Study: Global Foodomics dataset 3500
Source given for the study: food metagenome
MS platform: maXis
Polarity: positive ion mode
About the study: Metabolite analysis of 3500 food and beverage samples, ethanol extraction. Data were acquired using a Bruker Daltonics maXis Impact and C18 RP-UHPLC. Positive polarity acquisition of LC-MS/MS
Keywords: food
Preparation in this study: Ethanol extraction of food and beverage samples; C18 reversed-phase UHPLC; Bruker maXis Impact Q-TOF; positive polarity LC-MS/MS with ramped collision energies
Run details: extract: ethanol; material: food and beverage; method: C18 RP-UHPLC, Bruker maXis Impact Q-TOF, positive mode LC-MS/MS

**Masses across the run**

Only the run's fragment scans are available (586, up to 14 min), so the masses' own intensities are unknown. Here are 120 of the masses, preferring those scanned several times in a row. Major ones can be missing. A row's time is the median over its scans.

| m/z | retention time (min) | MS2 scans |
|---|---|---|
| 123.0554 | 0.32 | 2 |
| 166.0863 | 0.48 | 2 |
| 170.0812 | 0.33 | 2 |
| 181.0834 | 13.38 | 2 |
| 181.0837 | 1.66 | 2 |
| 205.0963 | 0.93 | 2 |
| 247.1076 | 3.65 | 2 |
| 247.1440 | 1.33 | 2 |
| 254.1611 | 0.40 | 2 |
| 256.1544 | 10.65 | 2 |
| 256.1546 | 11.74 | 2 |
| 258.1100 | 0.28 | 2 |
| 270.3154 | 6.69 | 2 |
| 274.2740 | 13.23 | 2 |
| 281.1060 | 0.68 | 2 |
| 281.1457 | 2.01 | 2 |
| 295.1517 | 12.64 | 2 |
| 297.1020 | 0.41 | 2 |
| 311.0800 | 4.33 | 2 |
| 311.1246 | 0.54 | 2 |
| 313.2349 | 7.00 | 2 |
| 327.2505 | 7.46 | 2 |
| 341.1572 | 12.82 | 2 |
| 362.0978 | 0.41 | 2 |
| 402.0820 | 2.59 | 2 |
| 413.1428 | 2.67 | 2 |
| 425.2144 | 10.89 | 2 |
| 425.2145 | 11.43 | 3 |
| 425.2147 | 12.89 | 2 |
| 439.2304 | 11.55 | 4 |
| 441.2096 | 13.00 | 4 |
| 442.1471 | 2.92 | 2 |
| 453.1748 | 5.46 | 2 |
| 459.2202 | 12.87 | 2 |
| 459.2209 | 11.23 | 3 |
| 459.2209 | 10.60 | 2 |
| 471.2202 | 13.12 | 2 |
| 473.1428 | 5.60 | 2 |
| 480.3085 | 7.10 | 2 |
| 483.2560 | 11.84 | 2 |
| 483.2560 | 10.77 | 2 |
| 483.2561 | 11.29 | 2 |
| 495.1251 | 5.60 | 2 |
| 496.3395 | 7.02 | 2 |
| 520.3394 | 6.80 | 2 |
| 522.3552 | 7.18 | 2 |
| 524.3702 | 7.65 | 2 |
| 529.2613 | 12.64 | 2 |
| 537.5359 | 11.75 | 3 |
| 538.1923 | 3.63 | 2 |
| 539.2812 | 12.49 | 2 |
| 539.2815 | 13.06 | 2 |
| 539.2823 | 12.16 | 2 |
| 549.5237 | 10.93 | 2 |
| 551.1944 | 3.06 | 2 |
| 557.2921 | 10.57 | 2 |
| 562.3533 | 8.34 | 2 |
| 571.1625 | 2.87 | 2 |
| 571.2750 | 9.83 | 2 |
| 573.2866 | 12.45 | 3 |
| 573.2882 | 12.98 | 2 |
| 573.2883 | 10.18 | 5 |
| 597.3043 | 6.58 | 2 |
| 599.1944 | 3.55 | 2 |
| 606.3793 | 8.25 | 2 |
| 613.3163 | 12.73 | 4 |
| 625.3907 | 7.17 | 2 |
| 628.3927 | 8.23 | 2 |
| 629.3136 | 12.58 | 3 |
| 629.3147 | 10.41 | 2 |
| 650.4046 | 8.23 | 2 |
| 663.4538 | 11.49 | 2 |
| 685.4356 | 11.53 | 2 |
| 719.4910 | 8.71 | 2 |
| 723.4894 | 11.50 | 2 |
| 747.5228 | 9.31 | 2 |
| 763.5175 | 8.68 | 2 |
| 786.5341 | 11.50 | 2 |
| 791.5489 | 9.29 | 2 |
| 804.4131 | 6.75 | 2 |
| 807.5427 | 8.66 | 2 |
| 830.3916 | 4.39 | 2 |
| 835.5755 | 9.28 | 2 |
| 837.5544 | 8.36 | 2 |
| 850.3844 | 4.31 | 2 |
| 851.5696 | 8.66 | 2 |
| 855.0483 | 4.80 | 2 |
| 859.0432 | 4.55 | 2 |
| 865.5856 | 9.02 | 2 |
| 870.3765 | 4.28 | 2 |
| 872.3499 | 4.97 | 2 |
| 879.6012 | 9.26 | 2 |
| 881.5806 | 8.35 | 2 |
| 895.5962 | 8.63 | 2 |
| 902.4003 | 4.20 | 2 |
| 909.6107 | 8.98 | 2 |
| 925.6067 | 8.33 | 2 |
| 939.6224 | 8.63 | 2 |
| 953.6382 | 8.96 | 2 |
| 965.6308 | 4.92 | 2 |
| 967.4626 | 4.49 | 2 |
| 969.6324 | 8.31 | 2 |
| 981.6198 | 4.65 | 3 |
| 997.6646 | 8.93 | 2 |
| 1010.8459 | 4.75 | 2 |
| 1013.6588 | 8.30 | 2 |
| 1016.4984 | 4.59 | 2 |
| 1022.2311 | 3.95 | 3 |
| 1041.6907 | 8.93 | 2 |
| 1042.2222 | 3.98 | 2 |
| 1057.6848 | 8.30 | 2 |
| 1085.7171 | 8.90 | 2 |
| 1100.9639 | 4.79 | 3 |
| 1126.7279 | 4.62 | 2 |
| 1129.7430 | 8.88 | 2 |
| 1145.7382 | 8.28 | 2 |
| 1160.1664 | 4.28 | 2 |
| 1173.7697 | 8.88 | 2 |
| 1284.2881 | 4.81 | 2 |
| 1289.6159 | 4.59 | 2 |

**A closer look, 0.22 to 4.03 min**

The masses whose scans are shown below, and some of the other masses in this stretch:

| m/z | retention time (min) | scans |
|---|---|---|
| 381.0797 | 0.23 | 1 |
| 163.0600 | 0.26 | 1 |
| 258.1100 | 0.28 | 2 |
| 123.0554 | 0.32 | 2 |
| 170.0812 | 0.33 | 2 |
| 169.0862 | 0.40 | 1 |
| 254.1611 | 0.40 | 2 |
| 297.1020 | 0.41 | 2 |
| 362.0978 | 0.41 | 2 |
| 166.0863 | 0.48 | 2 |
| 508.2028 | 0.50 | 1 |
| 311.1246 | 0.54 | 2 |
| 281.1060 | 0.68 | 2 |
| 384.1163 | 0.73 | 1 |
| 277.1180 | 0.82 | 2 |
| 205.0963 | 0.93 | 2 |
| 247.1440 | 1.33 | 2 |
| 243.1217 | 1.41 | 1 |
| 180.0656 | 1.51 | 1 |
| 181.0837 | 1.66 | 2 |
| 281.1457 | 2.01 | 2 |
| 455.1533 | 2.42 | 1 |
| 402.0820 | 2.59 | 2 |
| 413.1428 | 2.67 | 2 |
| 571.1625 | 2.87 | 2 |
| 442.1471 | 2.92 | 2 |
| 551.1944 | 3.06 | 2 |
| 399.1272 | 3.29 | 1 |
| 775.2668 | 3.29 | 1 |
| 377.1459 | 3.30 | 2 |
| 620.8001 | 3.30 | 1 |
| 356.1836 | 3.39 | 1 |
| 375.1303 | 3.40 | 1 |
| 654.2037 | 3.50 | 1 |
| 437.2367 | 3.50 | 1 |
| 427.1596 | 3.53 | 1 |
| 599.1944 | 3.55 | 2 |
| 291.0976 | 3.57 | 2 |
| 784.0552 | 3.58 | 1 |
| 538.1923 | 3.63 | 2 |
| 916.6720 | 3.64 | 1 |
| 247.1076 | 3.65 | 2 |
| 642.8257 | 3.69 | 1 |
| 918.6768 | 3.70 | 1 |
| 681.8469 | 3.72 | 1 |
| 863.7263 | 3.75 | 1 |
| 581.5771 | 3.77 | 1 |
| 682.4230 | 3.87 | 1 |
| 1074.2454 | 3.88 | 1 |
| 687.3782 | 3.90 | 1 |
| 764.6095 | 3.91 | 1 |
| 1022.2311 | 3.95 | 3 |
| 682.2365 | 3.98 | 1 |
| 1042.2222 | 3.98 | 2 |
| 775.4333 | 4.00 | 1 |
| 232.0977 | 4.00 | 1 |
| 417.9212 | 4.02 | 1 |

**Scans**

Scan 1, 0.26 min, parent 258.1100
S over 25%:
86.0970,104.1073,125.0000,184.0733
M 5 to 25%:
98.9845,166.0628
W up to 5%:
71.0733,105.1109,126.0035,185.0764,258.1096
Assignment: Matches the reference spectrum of Glycero-3-phosphocholine. Formula C8H20NO6P, ion [M+H]+, structure C[N+](C)(C)CCOP(=O)([O-])OCC(O)CO.
Peak assignments:
m/z 86.0970 C5H12N+
m/z 98.9845 H4O4P+
m/z 104.1073 C5H14NO+ choline
m/z 125.0000 C2H6O4P+
m/z 166.0628 C5H13NO3P+ (*P(=O)([O-])OCC[N+](C)(C)C)
m/z 184.0733 C5H15NO4P+ phosphocholine head group
m/z 258.1096 C8H21NO6P+ precursor

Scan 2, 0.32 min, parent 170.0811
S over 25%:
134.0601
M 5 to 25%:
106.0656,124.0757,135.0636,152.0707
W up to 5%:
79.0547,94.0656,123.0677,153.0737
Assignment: [M+H]+, C8H11NO3, Cc1ncc(CO)c(CO)c1O, pyridoxine [level 2].
Peak assignments:
m/z 79.0547 C6H7+ loss of C2H5NO3
m/z 94.0656 C6H8N+ loss of C2H4O3
m/z 106.0656 C7H8N+ loss of CH2O2 + H2O
m/z 124.0757 C7H10NO+ loss of CH2O2
m/z 134.0601 C8H8NO+ loss of 2 H2O
m/z 152.0707 C8H10NO2+ loss of H2O

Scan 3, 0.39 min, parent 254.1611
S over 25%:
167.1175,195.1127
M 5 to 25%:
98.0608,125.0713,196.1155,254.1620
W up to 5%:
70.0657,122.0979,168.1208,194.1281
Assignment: [M+H]+ of C11H19N5O2; a weak lead is Verpacamide A, NC(N)=NCCCC1NC(=O)C2CCCN2C1=O or something close to it. Confidence 0.68.
Peak assignments:
m/z 98.0608 C5H8NO+
m/z 125.0713 C6H9N2O+
m/z 167.1175 C9H15N2O+ loss of C2H5N3O
m/z 195.1127 C10H15N2O2+ loss of CH5N3
m/z 254.1620 C11H20N5O2+ precursor

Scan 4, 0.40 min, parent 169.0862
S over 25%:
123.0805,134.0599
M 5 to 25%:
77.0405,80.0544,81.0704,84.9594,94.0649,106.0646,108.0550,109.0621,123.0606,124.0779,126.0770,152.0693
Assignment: Ion formula probably C9H13O3+. Some main peaks are unassigned, so the spectrum may be mixed.

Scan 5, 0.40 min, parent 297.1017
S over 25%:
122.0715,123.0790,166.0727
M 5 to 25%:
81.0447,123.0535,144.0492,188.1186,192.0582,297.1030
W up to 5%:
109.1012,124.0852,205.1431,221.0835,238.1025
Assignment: By mass alone: 122.0715 C6H8N3+, 81.0447 C4H5N2+.

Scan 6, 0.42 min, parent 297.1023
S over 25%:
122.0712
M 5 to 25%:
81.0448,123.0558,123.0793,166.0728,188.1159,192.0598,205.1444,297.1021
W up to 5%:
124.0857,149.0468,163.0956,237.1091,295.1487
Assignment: Ranked ion formulas (unconfirmed): C12H17N4O3S+, score 0.09. By mass alone: 123.0558 C6H7N2O+, 122.0712 C6H8N3+, 81.0448 C4H5N2+.

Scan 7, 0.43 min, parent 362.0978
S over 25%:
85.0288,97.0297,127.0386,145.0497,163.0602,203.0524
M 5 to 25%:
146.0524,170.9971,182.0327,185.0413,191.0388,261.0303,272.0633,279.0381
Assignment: By mass alone: 145.0497 C6H9O4+, 85.0288 C4H5O2+.

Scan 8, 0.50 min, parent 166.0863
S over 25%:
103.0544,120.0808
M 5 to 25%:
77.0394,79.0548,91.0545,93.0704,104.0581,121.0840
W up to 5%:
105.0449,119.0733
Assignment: [M+H]+, C9H11NO2, OC(=O)C(N)Cc1ccccc1, Phenylalanine [level 2].
Peak assignments:
m/z 79.0548 C6H7+ (*c1ccccc1)
m/z 91.0545 C7H7+ benzyl/tropylium
m/z 93.0704 C7H9+ (*Cc1ccccc1)
m/z 103.0544 C8H7+ loss of CH5NO2
m/z 120.0808 C8H10N+ phenylalanine immonium

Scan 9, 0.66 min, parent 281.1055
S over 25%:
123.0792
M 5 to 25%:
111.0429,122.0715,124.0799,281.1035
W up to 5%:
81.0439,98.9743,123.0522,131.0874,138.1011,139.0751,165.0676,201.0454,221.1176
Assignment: [M+H]+ of C12H16N4O2S; best candidate, uncertain: Cc1ncc(Cn2c(C)c(CCO)sc2=O)c(N)n1. Confidence 0.63.
Peak assignments:
m/z 81.0439 C4H5N2+
m/z 122.0715 C6H8N3+
Candidates for C12H16N4O2S [M+H]+, with the chance of each:
63% Cc1ncc(Cn2c(C)c(CCO)sc2=O)c(N)n1
37% none of these

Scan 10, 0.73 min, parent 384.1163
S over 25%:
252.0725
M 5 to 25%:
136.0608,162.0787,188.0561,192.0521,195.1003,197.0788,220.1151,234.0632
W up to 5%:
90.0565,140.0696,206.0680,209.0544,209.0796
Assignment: [M+H]+, C14H17N5O8, O=C(O)CC(Nc1ncnc2c1ncn2C1OC(CO)C(O)C1O)C(=O)O, S-N6-succinyladenosine [level 2].
Peak assignments:
m/z 136.0608 C4H10NO4+
m/z 162.0787 C9H10N2O+•
m/z 192.0521 C7H6N5O2+
m/z 206.0680 C8H8N5O2+
m/z 234.0632 C9H8N5O3+
m/z 252.0725 C9H10N5O4+ (*n1cnc2c(NC(CC(=O)O)C(=O)O)ncnc21)

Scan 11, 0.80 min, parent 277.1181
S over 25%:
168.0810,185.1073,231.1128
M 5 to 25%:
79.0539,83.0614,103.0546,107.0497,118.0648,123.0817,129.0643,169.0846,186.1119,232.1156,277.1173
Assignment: Likely formula C14H16N2O4 ([M+H]+, ion C14H17N2O4+). Confidence 0.96.
Peak assignments:
m/z 79.0539 C6H7+
m/z 83.0614 C4H7N2+
m/z 103.0546 C8H7+
m/z 107.0497 C7H7O+
m/z 118.0648 C8H8N+
m/z 168.0810 C12H10N+
m/z 185.1073 C12H13N2+ loss of C2H4O4
m/z 231.1128 C13H15N2O2+ loss of CH2O2
m/z 277.1173 C14H17N2O4+ precursor
Candidates for C14H16N2O4 [M+H]+, with the chance of each:
16% N#CCCC(NC(Cc1ccccc1)C(=O)O)C(=O)O (in silico)
84% none of these

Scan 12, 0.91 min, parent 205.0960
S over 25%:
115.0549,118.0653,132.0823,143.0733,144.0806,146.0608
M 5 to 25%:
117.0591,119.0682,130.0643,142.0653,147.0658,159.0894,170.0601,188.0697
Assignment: [M+H]+ of C11H12N2O2, probably Tryptophan, NC(Cc1c[nH]c2ccccc12)C(=O)O. Confidence 0.72. Likely class: Indoles and derivatives.
Peak assignments:
m/z 115.0549 C9H7+ loss of C2H6N2O2
m/z 118.0653 C8H8N+ (*c1c[nH]c2ccccc12)
m/z 130.0643 C9H8N+ indolylmethyl (quinolinium)
m/z 142.0653 C10H8N+ loss of CH5NO2
m/z 143.0733 C10H9N+•
m/z 144.0806 C10H10N+ loss of CH3NO2
m/z 146.0608 C9H8NO+ loss of C2H5NO
m/z 170.0601 C11H8NO+ loss of H2O + NH3
Candidates for C11H12N2O2 [M+H]+, with the chance of each:
72% Tryptophan, NC(Cc1c[nH]c2ccccc12)C(=O)O
28% none of these

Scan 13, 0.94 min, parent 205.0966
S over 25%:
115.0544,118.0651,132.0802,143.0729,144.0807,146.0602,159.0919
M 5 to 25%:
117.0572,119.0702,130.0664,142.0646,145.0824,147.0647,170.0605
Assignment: C11H12N2O2, seen as [M+H]+. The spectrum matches Tryptophan, NC(Cc1c[nH]c2ccccc12)C(=O)O (MSI level 2).
Peak assignments:
m/z 115.0544 C9H7+ loss of C2H6N2O2
m/z 117.0572 C8H7N+•
m/z 118.0651 C8H8N+ (*c1c[nH]c2ccccc12)
m/z 132.0802 C9H10N+ (*Cc1c[nH]c2ccccc12)
m/z 142.0646 C10H8N+ loss of CH5NO2
m/z 143.0729 C10H9N+•
m/z 144.0807 C10H10N+ loss of CH3NO2
m/z 146.0602 C9H8NO+ loss of C2H5NO
m/z 159.0919 C10H11N2+ tryptophan immonium
m/z 170.0605 C11H8NO+ loss of H2O + NH3

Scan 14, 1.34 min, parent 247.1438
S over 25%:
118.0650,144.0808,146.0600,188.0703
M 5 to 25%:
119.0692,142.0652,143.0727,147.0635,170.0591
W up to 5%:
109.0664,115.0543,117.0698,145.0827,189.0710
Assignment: Ion formula C14H19N2O2+; adduct and structure open. Confidence 1.00.
Peak assignments:
m/z 117.0698 C9H9+
m/z 118.0650 C8H8N+
m/z 142.0652 C10H8N+
m/z 143.0727 C10H9N+•
m/z 144.0808 C10H10N+
m/z 146.0600 C9H8NO+
m/z 188.0703 C11H10NO2+ loss of C3H9N

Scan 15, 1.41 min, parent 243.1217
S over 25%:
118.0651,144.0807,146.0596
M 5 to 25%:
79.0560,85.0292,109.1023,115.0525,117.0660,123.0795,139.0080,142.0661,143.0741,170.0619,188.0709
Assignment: By mass alone: 144.0807 C10H10N+, 118.0651 C8H8N+.

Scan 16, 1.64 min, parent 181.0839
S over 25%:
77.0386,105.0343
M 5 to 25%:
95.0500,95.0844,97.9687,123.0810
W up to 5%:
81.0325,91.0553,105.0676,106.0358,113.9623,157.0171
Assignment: Unassigned.

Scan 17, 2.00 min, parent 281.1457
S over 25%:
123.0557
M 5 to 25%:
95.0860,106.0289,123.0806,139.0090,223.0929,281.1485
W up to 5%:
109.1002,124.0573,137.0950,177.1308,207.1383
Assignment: By mass alone: 95.0860 C7H11+.

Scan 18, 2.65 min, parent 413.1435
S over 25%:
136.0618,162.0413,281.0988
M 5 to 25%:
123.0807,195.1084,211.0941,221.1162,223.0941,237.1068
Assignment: [M+H]+ of C15H20N6O8, probably N6-Threonylcarbamoyladenosine, CC(O)C(NC(=O)Nc1ncnc2c1ncn2C1OC(CO)C(O)C1O)C(=O)O. Confidence 0.74.
Peak assignments:
m/z 136.0618 C5H6N5+ protonated adenine
m/z 162.0413 C6H4N5O+
m/z 195.1084 C5H15N4O4+
m/z 211.0941 C7H11N6O2+
m/z 223.0941 C8H11N6O2+
Candidates for C15H20N6O8 [M+H]+, with the chance of each:
74% N6-Threonylcarbamoyladenosine, CC(O)C(NC(=O)Nc1ncnc2c1ncn2C1OC(CO)C(O)C1O)C(=O)O
26% none of these

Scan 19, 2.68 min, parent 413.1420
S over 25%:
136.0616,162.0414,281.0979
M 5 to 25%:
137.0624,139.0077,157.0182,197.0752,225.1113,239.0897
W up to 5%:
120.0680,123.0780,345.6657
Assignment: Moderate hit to N6-Threonylcarbamoyladenosine, CC(O)C(NC(=O)Nc1ncnc2c1ncn2C1OC(CO)C(O)C1O)C(=O)O; C15H20N6O8 as [M+H]+. The formula is firmer than the structure.
Peak assignments:
m/z 162.0414 C6H4N5O+
m/z 281.0979 C9H17N2O8+

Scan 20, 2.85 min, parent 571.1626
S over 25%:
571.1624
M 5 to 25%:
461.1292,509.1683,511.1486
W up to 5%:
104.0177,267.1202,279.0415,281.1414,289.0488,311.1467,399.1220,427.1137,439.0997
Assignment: Ion formula C23H32NaO15+; adduct and structure open. A better scan would help confirm this.

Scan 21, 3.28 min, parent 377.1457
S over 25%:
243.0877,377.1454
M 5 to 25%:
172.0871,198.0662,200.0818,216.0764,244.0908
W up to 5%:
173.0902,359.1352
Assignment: Putatively Riboflavin (C17H20N4O6, [M+H]+): Cc1cc2nc3c(=O)[nH]c(=O)nc-3n(CC(O)C(O)C(O)CO)c2cc1C.
Peak assignments:
m/z 172.0871 C10H10N3+
m/z 198.0662 C11H8N3O+
m/z 200.0818 C11H10N3O+
m/z 359.1352 C17H19N4O5+ loss of H2O
m/z 377.1454 C17H21N4O6+ precursor

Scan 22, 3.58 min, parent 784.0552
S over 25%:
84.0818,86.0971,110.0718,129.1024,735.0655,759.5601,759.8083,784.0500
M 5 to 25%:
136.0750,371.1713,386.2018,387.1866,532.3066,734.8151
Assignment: By mass alone: 129.1024 C6H13N2O+, 110.0718 C5H8N3+, 86.0971 C5H12N+. Possible markers: 110.0718 (histidine immonium), 86.0971 (leucine or isoleucine immonium).

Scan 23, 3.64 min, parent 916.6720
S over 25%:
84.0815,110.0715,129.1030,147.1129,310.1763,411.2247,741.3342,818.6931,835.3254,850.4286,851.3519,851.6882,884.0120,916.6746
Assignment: By mass alone: 147.1129 C6H15N2O2+, 129.1030 C6H13N2O+, 110.0715 C5H8N3+, 84.0815 C5H10N+. Possible markers: 110.0715 (histidine immonium), 84.0815 (lysine or pipecolate immonium).

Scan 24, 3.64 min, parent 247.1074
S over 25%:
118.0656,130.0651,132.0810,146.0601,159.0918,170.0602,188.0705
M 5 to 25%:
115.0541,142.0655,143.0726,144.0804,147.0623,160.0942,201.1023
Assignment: C13H14N2O3, seen as [M+H]+. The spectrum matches N-Acetyltryptophan, CC(O)=NC(Cc1c[nH]c2ccccc12)C(=O)O (MSI level 2).
Peak assignments:
m/z 115.0541 C9H7+
m/z 118.0656 C8H8N+ (*c1c[nH]c2ccccc12)
m/z 130.0651 C9H8N+ indolylmethyl (quinolinium)
m/z 132.0810 C9H10N+ (*Cc1c[nH]c2ccccc12)
m/z 142.0655 C10H8N+
m/z 144.0804 C10H10N+
m/z 146.0601 C9H8NO+
m/z 159.0918 C10H11N2+ tryptophan immonium
m/z 170.0602 C11H8NO+ loss of C2H7NO2
m/z 188.0705 C11H10NO2+ (*C(Cc1c[nH]c2ccccc12)C(=O)O)
m/z 201.1023 C12H13N2O+ loss of CH2O2

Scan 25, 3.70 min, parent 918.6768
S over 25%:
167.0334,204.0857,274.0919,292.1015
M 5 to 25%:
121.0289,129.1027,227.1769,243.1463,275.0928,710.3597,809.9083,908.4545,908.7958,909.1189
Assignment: By mass alone: 129.1027 C6H13N2O+.

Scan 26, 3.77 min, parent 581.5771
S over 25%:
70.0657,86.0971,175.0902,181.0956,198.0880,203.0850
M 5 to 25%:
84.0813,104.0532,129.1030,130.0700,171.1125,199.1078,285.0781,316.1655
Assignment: By mass alone: 129.1030 C6H13N2O+, 86.0971 C5H12N+, 84.0813 C5H10N+, 70.0657 C4H8N+. Possible markers: 86.0971 (leucine or isoleucine immonium), 84.0813 (lysine or pipecolate immonium), 70.0657 (proline immonium).

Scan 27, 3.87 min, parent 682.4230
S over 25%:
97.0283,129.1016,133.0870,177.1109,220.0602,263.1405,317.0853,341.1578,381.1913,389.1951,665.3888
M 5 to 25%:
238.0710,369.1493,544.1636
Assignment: Ion formula probably C29H64NO16+. This spectrum alone may not be enough to confirm it.

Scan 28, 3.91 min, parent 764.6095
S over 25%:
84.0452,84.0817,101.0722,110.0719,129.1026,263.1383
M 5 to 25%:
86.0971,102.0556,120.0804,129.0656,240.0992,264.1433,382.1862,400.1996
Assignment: By mass alone: 129.1026 C6H13N2O+, 129.0656 C5H9N2O2+, 110.0719 C5H8N3+, 102.0556 C4H8NO2+, 86.0971 C5H12N+. Possible markers: 110.0719 (histidine immonium), 86.0971 (leucine or isoleucine immonium).

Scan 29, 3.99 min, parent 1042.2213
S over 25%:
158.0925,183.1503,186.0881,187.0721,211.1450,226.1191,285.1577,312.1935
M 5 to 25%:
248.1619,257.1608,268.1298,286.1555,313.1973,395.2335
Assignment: By mass alone: 158.0925 C6H12N3O2+.

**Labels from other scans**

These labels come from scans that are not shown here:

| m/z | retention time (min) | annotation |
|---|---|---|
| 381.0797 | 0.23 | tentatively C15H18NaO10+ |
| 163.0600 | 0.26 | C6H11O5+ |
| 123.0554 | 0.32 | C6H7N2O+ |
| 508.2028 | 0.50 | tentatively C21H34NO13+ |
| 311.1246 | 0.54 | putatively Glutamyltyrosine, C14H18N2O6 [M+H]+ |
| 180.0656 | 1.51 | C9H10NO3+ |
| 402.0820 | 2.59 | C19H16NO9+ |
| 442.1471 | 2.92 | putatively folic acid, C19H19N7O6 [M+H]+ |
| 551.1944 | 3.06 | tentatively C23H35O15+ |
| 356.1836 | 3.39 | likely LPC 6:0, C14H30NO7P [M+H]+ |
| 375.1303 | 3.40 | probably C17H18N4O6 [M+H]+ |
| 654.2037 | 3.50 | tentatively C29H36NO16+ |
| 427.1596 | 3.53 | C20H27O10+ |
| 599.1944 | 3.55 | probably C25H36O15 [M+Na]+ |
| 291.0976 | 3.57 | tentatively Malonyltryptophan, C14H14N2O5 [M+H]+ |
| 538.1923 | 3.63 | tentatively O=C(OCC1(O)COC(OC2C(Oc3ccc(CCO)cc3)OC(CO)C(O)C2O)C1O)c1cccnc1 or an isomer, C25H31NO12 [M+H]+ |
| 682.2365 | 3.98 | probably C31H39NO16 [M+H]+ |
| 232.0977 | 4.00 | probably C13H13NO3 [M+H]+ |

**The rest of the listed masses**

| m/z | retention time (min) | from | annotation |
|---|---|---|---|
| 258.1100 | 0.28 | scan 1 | putatively Glycero-3-phosphocholine, C8H20NO6P [M+H]+ |
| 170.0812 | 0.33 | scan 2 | putatively pyridoxine, C8H11NO3 [M+H]+ |
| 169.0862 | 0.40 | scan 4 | tentatively C9H13O3+ (the spectrum may be mixed) |
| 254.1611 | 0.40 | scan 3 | tentatively Verpacamide A or an isomer, C11H19N5O2 [M+H]+ |
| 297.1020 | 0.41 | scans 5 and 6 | unassigned |
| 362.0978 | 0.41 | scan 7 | unassigned |
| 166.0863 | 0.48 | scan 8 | putatively Phenylalanine, C9H11NO2 [M+H]+ |
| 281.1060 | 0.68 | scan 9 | tentatively Cc1ncc(Cn2c(C)c(CCO)sc2=O)c(N)n1, C12H16N4O2S [M+H]+ |
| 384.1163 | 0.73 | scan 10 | putatively S-N6-succinyladenosine, C14H17N5O8 [M+H]+ |
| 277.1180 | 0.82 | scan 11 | probably C14H16N2O4 [M+H]+ |
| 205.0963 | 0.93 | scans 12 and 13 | likely Tryptophan, C11H12N2O2 [M+H]+ |
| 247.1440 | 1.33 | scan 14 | C14H19N2O2+ |
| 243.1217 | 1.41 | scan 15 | unassigned |
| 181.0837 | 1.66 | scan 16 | unassigned |
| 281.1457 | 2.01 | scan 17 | unassigned |
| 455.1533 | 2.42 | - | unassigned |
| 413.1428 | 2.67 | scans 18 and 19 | likely N6-Threonylcarbamoyladenosine, C15H20N6O8 [M+H]+ |
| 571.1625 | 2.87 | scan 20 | probably C23H32NaO15+ |
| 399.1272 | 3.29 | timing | probably [M+Na]+ of the molecule that gives 377.1459 (putatively Riboflavin) |
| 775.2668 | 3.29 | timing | probably [2M+Na]+ of the molecule that gives 377.1459 (putatively Riboflavin) |
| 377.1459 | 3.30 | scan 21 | putatively Riboflavin, C17H20N4O6 [M+H]+ |
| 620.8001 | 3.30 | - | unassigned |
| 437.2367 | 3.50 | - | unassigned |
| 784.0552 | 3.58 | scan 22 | unassigned |
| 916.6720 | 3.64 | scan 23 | unassigned |
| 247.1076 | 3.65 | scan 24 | putatively N-Acetyltryptophan, C13H14N2O3 [M+H]+ |
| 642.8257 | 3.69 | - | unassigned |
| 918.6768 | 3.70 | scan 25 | unassigned |
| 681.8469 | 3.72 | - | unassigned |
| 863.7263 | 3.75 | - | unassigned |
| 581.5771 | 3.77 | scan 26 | unassigned |
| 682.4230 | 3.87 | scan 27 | tentatively C29H64NO16+ |
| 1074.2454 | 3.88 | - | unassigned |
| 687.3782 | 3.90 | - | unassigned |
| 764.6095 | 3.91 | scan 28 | unassigned |
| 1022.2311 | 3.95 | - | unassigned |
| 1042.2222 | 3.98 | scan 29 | unassigned |
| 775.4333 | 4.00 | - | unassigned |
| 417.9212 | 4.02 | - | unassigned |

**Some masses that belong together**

- At 3.30 min, 3 masses probably come from one molecule, putatively Riboflavin (C17H20N4O6): 377.1459 [M+H]+, 399.1272 [M+Na]+ and 775.2668 [2M+Na]+.